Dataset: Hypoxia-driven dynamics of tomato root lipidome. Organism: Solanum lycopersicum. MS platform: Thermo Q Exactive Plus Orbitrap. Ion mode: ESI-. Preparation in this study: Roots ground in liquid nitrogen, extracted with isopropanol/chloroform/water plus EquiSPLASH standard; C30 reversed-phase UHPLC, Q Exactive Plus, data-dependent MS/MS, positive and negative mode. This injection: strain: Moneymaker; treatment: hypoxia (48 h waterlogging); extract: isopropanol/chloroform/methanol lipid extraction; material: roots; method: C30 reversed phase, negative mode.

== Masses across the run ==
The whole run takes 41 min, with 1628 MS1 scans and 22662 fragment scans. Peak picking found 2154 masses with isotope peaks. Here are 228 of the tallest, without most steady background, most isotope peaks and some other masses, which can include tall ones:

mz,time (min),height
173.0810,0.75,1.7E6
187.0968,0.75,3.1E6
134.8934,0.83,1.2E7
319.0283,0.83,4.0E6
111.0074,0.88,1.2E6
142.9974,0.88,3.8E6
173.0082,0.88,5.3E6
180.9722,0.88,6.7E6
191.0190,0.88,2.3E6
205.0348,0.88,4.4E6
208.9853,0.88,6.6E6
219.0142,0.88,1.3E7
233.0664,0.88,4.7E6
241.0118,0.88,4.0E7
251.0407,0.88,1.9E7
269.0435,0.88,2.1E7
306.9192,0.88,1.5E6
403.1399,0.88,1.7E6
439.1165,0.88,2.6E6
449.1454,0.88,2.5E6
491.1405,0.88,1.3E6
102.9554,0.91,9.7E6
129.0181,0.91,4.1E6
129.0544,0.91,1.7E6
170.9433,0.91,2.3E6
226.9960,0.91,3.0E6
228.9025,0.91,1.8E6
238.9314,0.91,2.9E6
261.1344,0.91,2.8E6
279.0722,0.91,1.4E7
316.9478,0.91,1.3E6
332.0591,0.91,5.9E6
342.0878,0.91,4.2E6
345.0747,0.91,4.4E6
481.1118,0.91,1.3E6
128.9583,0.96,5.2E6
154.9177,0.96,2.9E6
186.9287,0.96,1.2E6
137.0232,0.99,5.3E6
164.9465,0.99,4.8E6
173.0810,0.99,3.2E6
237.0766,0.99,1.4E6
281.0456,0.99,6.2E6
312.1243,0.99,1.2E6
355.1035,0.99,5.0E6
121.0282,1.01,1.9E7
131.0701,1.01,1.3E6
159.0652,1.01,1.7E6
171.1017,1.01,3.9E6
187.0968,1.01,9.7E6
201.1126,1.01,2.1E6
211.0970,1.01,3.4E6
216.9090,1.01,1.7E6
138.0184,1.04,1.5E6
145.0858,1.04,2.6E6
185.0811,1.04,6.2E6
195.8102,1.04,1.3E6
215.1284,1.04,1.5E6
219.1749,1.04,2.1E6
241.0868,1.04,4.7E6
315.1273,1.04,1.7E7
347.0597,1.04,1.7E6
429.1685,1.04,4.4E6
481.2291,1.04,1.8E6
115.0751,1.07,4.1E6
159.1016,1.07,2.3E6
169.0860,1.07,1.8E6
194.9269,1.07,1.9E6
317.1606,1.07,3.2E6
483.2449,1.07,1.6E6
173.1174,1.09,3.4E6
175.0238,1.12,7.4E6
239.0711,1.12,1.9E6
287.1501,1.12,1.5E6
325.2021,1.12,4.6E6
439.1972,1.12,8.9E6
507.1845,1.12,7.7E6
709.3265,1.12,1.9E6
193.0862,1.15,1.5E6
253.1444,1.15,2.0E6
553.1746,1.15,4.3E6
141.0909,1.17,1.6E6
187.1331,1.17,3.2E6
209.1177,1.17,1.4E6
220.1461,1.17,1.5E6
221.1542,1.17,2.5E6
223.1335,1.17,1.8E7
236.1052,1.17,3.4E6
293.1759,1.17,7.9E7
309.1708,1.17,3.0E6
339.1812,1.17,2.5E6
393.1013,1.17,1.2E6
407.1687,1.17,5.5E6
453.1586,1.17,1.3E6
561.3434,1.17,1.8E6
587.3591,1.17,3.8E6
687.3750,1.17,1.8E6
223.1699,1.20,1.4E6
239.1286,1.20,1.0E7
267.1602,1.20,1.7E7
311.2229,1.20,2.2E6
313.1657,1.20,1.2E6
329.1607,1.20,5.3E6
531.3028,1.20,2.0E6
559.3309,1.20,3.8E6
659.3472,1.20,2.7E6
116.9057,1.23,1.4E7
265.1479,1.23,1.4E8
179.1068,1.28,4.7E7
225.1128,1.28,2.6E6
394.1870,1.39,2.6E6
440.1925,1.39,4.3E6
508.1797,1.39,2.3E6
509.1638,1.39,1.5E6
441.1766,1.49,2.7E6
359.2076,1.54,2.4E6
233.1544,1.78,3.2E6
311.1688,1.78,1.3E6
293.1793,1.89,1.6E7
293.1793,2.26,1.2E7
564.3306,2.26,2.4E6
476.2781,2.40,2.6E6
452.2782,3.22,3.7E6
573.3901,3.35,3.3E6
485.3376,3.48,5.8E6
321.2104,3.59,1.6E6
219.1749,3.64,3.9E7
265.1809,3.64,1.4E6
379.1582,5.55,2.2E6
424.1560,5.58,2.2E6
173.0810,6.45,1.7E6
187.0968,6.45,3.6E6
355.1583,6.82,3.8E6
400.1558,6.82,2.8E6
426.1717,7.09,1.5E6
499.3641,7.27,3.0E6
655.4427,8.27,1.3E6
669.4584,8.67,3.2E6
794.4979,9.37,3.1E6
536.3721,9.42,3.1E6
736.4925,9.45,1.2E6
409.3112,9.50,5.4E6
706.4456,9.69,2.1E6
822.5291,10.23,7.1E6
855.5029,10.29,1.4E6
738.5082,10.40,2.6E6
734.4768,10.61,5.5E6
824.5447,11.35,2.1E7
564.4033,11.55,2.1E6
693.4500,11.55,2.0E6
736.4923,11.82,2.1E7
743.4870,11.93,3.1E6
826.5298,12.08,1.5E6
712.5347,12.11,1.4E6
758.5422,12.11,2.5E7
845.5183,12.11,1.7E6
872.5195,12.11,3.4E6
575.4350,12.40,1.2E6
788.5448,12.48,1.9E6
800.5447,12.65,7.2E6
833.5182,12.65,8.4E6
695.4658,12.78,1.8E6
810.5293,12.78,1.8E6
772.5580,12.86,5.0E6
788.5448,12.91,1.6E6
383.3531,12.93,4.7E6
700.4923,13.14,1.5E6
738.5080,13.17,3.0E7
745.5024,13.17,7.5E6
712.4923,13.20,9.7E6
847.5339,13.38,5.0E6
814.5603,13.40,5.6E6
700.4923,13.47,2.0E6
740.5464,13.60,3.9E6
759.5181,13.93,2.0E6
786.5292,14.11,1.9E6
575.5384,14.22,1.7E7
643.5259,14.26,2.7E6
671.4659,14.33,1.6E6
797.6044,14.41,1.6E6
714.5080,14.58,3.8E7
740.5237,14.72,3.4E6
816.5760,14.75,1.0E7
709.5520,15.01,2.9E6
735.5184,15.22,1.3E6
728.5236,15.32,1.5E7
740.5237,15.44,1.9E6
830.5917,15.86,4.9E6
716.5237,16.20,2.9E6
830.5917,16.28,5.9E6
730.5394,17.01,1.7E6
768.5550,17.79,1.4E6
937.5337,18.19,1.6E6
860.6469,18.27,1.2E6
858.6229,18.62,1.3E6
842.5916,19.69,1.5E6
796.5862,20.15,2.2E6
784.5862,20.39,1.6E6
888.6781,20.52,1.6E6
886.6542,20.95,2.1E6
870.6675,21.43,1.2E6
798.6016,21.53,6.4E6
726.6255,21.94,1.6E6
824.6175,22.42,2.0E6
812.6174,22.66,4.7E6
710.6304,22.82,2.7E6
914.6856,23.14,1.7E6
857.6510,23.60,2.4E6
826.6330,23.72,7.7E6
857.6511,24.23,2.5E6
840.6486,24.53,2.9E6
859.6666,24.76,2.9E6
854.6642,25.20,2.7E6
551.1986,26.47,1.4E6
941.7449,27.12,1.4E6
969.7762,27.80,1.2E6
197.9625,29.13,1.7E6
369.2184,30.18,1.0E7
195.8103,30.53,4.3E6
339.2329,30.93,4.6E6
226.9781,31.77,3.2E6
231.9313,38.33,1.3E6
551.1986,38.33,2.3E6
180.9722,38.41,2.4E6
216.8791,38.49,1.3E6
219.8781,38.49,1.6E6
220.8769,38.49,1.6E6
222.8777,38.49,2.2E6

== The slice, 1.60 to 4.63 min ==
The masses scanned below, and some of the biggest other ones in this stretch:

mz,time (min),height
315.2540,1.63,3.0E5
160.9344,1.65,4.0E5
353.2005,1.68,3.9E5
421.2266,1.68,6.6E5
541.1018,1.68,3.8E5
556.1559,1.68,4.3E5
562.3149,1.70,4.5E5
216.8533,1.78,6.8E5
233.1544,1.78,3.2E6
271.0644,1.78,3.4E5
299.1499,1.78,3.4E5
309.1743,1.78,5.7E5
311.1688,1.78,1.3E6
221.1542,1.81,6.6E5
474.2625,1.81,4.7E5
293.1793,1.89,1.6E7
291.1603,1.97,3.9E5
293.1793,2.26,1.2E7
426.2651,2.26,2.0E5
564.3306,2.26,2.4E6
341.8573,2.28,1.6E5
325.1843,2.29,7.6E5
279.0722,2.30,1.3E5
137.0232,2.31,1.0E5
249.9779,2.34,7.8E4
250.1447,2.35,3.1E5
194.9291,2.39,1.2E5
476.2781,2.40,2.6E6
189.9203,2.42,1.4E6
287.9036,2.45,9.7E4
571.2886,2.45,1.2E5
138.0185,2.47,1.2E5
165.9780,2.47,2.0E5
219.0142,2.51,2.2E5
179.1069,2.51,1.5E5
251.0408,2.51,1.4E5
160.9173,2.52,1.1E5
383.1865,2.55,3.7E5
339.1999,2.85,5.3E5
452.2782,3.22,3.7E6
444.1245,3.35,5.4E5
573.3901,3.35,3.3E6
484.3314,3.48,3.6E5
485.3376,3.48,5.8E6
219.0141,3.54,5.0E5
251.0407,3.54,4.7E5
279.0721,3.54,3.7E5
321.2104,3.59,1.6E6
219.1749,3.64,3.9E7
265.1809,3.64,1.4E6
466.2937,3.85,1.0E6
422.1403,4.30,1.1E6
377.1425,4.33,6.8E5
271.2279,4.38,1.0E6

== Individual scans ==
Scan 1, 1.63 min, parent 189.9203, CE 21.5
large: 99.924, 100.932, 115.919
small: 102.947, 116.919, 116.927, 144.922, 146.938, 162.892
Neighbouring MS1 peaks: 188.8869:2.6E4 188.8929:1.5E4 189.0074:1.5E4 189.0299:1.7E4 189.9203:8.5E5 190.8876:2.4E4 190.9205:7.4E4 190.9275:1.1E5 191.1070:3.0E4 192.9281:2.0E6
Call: Reads as inorganic or metal-containing ion. Estimated probability 0.80.

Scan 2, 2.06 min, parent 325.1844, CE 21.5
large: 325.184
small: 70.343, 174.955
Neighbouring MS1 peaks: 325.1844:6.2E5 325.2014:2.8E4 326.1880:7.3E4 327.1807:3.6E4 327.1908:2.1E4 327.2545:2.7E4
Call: Composition C18H29O3S-; not identified further. A better scan would help confirm this.

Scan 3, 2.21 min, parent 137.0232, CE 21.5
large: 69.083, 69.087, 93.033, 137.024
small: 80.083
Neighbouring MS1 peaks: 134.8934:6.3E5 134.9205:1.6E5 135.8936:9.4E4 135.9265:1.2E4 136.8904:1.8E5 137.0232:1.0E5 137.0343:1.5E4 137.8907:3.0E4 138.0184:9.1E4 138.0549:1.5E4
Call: Reads as inorganic or metal-containing ion. A better scan would help confirm this. Estimated probability 0.78. The spectrum may be mixed.

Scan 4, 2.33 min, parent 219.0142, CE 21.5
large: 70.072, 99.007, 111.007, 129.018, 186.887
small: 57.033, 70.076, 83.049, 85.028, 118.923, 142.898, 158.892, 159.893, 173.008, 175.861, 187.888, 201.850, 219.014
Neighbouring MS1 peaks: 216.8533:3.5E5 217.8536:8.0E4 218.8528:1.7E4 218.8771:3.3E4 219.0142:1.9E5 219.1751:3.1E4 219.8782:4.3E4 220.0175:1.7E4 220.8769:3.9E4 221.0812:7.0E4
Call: Ion formula probably C7H7O8-.

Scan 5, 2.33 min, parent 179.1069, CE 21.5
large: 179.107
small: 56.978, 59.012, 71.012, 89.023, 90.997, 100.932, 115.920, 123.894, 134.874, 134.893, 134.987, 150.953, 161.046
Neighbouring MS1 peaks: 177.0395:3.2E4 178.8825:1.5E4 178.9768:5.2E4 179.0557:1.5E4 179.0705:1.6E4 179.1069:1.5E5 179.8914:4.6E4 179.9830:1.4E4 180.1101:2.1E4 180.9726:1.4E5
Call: Reads as inorganic or metal-containing ion. Estimated probability 0.80.

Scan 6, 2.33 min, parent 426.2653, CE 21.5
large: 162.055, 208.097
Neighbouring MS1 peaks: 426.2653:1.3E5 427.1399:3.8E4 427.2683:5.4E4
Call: C26H36NO4-; most likely C26H37NO4 as [M-H]-. No structure assigned. Estimated probability 0.96.
Peaks:
  m/z 162.055 C9H8NO2-
  m/z 208.097 C11H14NO3-

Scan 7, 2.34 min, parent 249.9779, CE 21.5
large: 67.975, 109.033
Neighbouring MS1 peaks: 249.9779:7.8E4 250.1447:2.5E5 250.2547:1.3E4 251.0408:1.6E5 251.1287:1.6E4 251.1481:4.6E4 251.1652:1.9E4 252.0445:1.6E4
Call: Reads as inorganic or metal-containing ion. A better scan would help confirm this. Estimated probability 0.78. The spectrum may be mixed.

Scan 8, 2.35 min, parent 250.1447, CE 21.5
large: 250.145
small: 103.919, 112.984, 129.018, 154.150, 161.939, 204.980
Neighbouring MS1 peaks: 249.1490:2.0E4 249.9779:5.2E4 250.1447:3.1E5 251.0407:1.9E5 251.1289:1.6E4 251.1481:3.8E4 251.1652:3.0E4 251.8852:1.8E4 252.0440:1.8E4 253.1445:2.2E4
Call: Reads as inorganic or metal-containing ion. A better scan would help confirm this. Estimated probability 0.78.

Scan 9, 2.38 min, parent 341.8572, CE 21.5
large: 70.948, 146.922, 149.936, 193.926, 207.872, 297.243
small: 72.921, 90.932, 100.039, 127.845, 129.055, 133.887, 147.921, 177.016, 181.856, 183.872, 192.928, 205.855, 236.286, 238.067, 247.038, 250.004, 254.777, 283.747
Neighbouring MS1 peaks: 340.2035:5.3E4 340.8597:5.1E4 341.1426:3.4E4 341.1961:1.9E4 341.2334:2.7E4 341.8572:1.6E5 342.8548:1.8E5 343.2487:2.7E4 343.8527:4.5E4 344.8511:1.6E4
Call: Reads as inorganic or metal-containing ion. Estimated probability 0.80.

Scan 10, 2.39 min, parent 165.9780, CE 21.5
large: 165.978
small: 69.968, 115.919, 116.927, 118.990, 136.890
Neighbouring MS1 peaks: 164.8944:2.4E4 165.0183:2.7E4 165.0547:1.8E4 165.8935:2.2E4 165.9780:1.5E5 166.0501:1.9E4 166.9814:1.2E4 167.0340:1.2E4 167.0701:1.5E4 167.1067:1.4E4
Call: Reads as inorganic or metal-containing ion. Estimated probability 0.80.

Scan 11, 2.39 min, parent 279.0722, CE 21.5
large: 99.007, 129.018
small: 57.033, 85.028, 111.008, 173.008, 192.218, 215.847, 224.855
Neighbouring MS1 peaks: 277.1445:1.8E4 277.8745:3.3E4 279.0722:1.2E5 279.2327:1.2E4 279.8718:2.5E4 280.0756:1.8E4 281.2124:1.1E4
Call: Composition C10H15O9-; not identified further.

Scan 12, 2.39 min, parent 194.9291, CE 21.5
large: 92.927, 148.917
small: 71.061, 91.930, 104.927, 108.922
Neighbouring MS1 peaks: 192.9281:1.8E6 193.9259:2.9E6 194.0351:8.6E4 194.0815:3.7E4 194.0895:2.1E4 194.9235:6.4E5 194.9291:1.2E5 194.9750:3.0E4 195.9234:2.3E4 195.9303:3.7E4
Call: Reads as inorganic or metal-containing ion. Estimated probability 0.80. The spectrum may be mixed.

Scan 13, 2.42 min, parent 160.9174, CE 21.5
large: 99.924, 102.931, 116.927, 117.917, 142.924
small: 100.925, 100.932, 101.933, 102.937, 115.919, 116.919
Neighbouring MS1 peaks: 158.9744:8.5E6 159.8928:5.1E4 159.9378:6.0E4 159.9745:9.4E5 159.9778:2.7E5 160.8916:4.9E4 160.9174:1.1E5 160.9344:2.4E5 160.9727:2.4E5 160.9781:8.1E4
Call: Reads as inorganic or metal-containing ion. Estimated probability 0.80. The spectrum may be mixed.

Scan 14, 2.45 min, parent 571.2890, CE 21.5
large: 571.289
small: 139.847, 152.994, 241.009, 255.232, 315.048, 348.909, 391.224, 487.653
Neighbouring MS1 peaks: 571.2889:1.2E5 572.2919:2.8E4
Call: A weak lead: LPI 16:0, C25H49O12P, [M-H]-. A better scan would help confirm this. Estimated probability 0.55.
Peaks:
  m/z 255.232 C16H31O2-
  m/z 315.048 C9H16O10P-
  m/z 391.224 C19H36O6P- (loss of C6H12O6)
  m/z 571.289 C25H48O12P- (precursor)

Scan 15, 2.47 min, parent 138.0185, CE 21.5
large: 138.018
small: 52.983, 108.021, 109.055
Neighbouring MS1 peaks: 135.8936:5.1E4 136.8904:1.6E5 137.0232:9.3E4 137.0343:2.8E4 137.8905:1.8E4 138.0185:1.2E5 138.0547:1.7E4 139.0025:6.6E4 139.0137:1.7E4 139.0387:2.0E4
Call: Reads as inorganic or metal-containing ion. A better scan would help confirm this. Estimated probability 0.78.

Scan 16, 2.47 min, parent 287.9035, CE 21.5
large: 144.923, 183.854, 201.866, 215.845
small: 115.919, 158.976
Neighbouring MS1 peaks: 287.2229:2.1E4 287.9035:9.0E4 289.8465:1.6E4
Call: Reads as inorganic or metal-containing ion. Estimated probability 0.80.

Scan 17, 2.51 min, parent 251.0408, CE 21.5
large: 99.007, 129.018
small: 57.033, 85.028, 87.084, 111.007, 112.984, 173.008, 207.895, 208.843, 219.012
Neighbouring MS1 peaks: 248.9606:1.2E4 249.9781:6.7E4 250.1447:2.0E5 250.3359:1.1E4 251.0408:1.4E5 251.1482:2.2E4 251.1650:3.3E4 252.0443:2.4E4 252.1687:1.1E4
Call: Composition C8H11O9-; not identified further. Some main peaks are unassigned, so the spectrum may be mixed.

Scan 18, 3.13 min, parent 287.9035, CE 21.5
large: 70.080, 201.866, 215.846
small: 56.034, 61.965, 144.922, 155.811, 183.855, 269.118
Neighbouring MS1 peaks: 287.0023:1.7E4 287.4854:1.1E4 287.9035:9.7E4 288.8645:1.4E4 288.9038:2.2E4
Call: Reads as inorganic or metal-containing ion. Estimated probability 0.80.

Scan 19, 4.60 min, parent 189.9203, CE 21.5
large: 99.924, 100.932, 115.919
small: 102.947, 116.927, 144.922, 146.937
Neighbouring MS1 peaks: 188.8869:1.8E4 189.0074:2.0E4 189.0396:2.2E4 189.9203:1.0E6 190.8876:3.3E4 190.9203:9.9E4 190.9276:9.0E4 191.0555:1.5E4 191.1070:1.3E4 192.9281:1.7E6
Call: Reads as inorganic or metal-containing ion. Estimated probability 0.80.

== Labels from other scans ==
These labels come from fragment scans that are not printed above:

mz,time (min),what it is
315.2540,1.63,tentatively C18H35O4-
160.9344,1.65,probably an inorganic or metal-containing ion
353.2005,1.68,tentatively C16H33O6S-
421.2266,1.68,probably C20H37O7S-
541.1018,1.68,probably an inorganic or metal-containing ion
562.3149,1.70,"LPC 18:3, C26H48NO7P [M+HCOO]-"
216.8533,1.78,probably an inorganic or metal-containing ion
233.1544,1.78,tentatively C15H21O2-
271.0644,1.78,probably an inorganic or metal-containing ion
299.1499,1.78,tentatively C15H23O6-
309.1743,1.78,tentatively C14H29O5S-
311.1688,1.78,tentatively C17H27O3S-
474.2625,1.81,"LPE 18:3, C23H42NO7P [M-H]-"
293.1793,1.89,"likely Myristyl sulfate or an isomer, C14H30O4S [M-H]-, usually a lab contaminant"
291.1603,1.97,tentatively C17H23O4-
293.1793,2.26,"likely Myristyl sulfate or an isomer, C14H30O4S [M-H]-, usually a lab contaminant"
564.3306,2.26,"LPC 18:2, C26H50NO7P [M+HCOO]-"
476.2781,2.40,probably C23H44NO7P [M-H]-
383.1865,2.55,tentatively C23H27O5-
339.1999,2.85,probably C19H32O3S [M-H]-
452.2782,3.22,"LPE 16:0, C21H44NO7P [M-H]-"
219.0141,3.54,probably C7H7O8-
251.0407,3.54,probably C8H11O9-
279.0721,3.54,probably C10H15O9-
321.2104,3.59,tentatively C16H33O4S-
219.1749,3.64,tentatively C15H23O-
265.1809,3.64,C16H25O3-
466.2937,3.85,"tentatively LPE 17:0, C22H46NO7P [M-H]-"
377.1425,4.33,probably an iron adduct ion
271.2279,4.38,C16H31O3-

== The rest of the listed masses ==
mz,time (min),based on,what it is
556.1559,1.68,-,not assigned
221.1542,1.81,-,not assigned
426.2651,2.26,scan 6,probably C26H37NO4 [M-H]-
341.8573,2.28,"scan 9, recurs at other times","probably an inorganic or metal-containing ion (perhaps background, or a peak's tail)"
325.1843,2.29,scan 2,probably C18H29O3S-
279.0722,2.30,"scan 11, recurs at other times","probably C10H15O9- (perhaps background, or a peak's tail)"
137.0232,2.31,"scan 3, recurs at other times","probably an inorganic or metal-containing ion (perhaps background, or a peak's tail)"
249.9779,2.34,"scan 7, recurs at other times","probably an inorganic or metal-containing ion (perhaps background, or a peak's tail)"
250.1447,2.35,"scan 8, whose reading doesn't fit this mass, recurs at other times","not assigned (perhaps background, or a peak's tail)"
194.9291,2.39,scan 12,probably an inorganic or metal-containing ion
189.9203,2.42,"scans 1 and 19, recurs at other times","probably an inorganic or metal-containing ion (perhaps background, or a peak's tail)"
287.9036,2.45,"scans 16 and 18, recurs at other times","probably an inorganic or metal-containing ion (perhaps background, or a peak's tail)"
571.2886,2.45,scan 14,"tentatively LPI 16:0, C25H49O12P [M-H]-"
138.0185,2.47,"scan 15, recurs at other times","probably an inorganic or metal-containing ion (perhaps background, or a peak's tail)"
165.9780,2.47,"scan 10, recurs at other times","probably an inorganic or metal-containing ion (perhaps background, or a peak's tail)"
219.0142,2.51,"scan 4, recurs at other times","tentatively C7H7O8- (perhaps background, or a peak's tail)"
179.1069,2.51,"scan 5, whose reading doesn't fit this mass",not assigned
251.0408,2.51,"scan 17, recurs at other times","probably C8H11O9- (the spectrum may be mixed) (perhaps background, or a peak's tail)"
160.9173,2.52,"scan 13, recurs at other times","probably an inorganic or metal-containing ion (perhaps background, or a peak's tail)"
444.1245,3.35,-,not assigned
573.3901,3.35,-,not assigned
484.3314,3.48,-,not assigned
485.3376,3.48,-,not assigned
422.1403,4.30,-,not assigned